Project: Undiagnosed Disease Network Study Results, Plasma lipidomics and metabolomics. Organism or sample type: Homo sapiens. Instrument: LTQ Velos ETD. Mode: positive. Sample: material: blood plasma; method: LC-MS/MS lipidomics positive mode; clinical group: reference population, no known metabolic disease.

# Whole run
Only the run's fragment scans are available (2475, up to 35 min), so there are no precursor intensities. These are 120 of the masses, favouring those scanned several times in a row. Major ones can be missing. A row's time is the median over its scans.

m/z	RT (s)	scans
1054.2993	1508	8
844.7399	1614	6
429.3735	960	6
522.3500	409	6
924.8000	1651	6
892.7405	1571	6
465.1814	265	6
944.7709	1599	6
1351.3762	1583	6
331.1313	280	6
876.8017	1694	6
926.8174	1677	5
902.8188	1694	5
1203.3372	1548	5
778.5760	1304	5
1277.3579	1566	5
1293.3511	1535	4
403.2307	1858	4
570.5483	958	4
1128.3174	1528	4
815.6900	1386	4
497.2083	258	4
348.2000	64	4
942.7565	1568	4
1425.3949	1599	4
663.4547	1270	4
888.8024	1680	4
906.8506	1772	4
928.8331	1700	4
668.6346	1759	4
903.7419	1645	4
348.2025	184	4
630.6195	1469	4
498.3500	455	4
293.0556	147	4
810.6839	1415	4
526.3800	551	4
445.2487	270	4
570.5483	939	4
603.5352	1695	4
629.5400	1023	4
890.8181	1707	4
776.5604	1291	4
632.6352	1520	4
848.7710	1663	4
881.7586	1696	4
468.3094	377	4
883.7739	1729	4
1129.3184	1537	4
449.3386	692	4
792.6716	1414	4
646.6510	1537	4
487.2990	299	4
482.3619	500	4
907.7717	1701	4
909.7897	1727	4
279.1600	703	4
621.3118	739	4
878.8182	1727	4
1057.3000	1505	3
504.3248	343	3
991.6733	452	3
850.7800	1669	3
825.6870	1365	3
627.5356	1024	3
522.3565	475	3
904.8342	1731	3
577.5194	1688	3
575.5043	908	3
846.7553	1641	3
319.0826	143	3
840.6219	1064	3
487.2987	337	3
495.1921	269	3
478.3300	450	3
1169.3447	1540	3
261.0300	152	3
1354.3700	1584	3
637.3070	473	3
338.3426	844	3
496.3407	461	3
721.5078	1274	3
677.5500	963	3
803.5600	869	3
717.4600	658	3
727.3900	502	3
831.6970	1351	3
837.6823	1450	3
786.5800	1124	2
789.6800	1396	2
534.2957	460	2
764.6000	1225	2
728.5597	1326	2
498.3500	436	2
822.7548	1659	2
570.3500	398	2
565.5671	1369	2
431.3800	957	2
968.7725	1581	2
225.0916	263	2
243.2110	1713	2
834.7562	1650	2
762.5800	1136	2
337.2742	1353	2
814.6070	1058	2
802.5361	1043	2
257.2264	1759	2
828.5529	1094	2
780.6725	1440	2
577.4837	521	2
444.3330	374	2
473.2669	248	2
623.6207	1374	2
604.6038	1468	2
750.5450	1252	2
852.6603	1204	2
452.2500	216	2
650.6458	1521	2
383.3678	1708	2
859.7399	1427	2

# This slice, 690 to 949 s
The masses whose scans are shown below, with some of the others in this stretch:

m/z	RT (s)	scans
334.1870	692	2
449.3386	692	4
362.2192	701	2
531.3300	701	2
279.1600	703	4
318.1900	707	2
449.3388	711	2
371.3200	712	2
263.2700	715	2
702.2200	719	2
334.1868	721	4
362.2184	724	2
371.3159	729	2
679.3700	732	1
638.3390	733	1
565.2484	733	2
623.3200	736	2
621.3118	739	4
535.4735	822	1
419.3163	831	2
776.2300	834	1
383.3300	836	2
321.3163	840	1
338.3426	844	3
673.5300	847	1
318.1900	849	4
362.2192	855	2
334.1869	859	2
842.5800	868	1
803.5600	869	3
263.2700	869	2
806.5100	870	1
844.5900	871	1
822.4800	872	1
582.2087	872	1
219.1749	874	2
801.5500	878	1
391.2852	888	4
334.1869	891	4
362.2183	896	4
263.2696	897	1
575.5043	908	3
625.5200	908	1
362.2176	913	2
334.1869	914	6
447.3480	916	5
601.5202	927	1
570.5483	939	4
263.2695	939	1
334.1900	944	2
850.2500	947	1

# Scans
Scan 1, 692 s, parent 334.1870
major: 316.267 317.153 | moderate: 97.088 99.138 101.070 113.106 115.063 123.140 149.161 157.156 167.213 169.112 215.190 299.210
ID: Not annotated.

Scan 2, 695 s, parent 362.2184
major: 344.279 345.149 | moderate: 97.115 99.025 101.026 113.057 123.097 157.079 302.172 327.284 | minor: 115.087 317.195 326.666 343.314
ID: Composition C17H32NO7+; not identified further. A better scan would help confirm this.

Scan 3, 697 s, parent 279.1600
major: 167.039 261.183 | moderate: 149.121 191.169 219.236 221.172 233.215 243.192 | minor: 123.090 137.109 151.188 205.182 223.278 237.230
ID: Composition C16H23O4+; not identified further. A better scan would help confirm this. Some main peaks are unassigned, so the spectrum may be mixed.

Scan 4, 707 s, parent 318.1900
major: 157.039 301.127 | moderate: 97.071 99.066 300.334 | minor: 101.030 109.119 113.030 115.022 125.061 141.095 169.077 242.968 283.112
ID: Composition C15H28NO6+; not identified further. A better scan would help confirm this. Some main peaks are unassigned, so the spectrum may be mixed.

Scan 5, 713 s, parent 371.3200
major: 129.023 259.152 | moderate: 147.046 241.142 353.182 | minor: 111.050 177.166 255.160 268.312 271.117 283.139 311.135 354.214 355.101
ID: Likely siloxane background ion. A better scan would help confirm this. (p = 0.92)

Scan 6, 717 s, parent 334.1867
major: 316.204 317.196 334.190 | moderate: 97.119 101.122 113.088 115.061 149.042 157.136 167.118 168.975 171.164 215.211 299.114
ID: Composition C15H28NO7+; not identified further. A better scan would help confirm this. Some main peaks are unassigned, so the spectrum may be mixed.

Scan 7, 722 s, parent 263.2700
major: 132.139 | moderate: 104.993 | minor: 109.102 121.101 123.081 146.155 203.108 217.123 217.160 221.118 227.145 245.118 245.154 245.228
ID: Best ion formula, uncertain: C14H35N2O2+. (p = 0.74).
Peak assignments: 132.139: C7H18NO+

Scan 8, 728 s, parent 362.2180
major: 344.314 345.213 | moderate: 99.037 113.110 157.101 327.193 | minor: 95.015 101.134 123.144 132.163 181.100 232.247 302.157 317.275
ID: Composition C17H32NO7+; not identified further. A better scan would help confirm this.

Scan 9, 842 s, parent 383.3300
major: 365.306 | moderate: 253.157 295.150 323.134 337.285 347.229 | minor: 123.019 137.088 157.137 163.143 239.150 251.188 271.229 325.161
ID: Best ion formula, uncertain: C27H43O+. A better scan would help confirm this.

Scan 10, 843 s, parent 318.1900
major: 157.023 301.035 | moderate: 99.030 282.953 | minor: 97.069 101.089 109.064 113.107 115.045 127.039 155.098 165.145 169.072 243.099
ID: Composition C15H28NO6+; not identified further. A better scan would help confirm this. Some main peaks are unassigned, so the spectrum may be mixed.

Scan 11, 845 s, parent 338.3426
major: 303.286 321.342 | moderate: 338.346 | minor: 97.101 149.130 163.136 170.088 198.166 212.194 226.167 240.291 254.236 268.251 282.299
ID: Composition C22H44NO+; not identified further. A better scan would help confirm this.

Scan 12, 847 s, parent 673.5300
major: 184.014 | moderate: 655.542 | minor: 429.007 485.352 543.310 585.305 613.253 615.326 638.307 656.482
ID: Probably SM 32:2;O2, C37H73N2O6P, as [M+H]+. A better scan would help confirm this. (p = 0.75)

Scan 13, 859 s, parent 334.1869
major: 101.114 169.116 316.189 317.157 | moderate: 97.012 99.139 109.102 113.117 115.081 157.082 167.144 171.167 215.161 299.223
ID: Small ions: 167.144 C11H19O+.

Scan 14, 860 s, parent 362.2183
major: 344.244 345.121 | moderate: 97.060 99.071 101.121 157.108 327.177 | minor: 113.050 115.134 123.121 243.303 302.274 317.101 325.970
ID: Composition C17H32NO7+; not identified further. A better scan would help confirm this. Some main peaks are unassigned, so the spectrum may be mixed.

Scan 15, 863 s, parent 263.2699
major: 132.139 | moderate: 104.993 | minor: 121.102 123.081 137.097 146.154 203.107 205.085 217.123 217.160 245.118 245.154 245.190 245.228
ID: Best ion formula, uncertain: C14H35N2O2+. (p = 0.74).
Peak assignments: 132.139: C7H18NO+

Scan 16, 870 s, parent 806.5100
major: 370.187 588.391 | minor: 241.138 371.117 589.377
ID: C48H69N3NaO6+; most likely C48H69N3O6 as [M+Na]+. No structure assigned. (p = 0.75). Class: Benzene and substituted derivatives. A better scan would help confirm this.
Peak assignments: 589.377: C38H50N2NaO2+; 588.391: C35H53N2NaO4+•; 370.187: C19H27N2NaO4+•

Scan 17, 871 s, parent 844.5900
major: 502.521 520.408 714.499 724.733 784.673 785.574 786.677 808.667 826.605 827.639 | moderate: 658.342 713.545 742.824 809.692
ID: Best ion formula, uncertain: C49H83NO8P+. A better scan would help confirm this.

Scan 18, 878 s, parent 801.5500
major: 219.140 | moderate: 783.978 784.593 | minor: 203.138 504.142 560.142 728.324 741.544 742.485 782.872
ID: Best ion formula, uncertain: C48H73N4O6+. A better scan would help confirm this.

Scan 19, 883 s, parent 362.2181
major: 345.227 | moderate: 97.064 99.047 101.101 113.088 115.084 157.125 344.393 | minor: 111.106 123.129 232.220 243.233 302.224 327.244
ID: Composition C17H32NO7+; not identified further. A better scan would help confirm this.

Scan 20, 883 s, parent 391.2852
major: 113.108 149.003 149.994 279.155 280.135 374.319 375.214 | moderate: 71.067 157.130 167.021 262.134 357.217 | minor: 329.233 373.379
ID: Best ion formula, uncertain: C24H39O4+. A better scan would help confirm this. Some main peaks are unassigned, so the spectrum may be mixed.

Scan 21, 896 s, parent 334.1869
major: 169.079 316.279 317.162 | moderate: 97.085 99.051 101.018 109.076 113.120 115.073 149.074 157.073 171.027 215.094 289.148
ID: Precursor loses NH3 to 317.162. Small ions: 109.076 C6H9N2+.

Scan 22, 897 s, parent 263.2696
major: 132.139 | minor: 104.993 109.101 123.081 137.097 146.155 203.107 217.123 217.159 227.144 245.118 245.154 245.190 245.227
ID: Best ion formula, uncertain: C14H35N2O2+. (p = 0.74).
Peak assignments: 132.139: C7H18NO+

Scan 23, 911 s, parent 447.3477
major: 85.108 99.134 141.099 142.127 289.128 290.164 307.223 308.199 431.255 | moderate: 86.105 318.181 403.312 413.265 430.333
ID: Best ion formula, uncertain: C28H47O4+. A better scan would help confirm this. Some main peaks are unassigned, so the spectrum may be mixed.

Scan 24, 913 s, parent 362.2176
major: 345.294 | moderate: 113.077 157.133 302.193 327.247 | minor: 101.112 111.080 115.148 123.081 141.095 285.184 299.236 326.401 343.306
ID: Composition C17H32NO7+; not identified further. A better scan would help confirm this.

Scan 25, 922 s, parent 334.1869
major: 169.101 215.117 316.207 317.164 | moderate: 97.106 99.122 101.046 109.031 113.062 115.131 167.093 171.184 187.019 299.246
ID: Unknown.

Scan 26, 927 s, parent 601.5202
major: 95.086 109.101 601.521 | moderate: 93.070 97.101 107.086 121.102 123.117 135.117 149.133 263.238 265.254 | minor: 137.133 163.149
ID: C39H69O4+; most likely C39H70O5 as [M+H-H2O]+. No structure assigned. (p = 0.83).
Peak assignments: 601.521: C39H69O4+ (precursor); 265.254: C18H33O+; 263.238: C18H31O+; 163.149: C12H19+; 149.133: C11H17+; 137.133: C10H17+; 135.117: C10H15+; 123.117: C9H15+; 121.102: C9H13+; 109.101: C8H13+; 107.086: C8H11+; 97.101: C7H13+; 95.086: C7H11+; 93.070: C7H9+

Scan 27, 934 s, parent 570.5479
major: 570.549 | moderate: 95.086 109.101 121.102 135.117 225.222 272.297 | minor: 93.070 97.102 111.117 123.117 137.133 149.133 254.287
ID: Small ions: 149.133 C11H17+, 137.133 C10H17+, 135.117 C10H15+, 123.117 C9H15+, 121.102 C9H13+, 111.117 C8H15+, 109.101 C8H13+, 97.102 C7H13+, 95.086 C7H11+, 93.070 C7H9+.

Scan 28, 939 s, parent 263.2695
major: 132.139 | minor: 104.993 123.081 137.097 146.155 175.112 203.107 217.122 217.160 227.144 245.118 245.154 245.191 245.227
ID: Best ion formula, uncertain: C14H35N2O2+. (p = 0.74).
Peak assignments: 132.139: C7H18NO+

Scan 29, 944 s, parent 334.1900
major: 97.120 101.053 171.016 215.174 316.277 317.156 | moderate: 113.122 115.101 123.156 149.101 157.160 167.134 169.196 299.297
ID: Small ions: 169.196 C12H25+.

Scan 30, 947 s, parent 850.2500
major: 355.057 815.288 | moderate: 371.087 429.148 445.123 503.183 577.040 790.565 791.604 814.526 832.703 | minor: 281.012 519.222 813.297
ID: Likely siloxane background ion. A better scan would help confirm this. (p = 0.93)

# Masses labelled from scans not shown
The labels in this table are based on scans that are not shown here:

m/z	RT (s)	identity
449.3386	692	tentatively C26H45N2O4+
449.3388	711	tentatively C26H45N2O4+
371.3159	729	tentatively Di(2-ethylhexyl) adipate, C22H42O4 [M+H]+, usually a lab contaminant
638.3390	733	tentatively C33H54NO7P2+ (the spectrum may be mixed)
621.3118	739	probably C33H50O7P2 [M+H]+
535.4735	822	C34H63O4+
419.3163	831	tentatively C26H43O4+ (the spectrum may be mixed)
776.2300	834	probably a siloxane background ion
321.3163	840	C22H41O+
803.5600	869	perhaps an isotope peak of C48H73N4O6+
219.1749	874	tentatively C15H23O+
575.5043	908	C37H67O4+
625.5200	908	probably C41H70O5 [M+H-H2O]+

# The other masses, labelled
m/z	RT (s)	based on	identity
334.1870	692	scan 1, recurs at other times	not assigned (perhaps background, or a peak's tail)
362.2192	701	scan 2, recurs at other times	probably C17H32NO7+ (perhaps background, or a peak's tail)
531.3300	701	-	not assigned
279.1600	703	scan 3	probably C16H23O4+ (the spectrum may be mixed)
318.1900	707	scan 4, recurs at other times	probably C15H28NO6+ (the spectrum may be mixed) (perhaps background, or a peak's tail)
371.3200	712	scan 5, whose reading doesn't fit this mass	not assigned
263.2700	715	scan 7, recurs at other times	tentatively C14H35N2O2+ (perhaps background, or a peak's tail)
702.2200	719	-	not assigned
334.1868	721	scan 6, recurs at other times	probably C15H28NO7+ (the spectrum may be mixed) (perhaps background, or a peak's tail)
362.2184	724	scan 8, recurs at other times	probably C17H32NO7+ (perhaps background, or a peak's tail)
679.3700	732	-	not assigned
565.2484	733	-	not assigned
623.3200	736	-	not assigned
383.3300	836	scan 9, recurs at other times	tentatively C27H43O+ (perhaps background, or a peak's tail)
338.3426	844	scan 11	probably C22H44NO+
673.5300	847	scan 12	likely SM 32:2;O2, C37H73N2O6P [M+H]+
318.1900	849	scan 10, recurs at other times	probably C15H28NO6+ (the spectrum may be mixed) (perhaps background, or a peak's tail)
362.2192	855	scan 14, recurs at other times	probably C17H32NO7+ (the spectrum may be mixed) (perhaps background, or a peak's tail)
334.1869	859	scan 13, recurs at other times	not assigned (perhaps background, or a peak's tail)
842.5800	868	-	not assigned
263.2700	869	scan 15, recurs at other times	tentatively C14H35N2O2+ (perhaps background, or a peak's tail)
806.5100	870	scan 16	probably C48H69N3O6 [M+Na]+
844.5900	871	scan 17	tentatively C49H83NO8P+
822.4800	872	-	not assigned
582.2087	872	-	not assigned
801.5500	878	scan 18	tentatively C48H73N4O6+
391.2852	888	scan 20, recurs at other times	tentatively C24H39O4+ (the spectrum may be mixed) (perhaps background, or a peak's tail)
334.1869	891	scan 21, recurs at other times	not assigned (perhaps background, or a peak's tail)
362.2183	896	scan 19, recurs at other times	probably C17H32NO7+ (perhaps background, or a peak's tail)
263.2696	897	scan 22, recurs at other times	tentatively C14H35N2O2+ (perhaps background, or a peak's tail)
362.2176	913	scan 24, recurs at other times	probably C17H32NO7+ (perhaps background, or a peak's tail)
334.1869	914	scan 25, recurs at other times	not assigned (perhaps background, or a peak's tail)
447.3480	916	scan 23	tentatively C28H47O4+ (the spectrum may be mixed)
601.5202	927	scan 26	probably C39H70O5 [M+H-H2O]+
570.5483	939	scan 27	not assigned
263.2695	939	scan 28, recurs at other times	tentatively C14H35N2O2+ (perhaps background, or a peak's tail)
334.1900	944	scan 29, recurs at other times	not assigned (perhaps background, or a peak's tail)
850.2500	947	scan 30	probably a siloxane background ion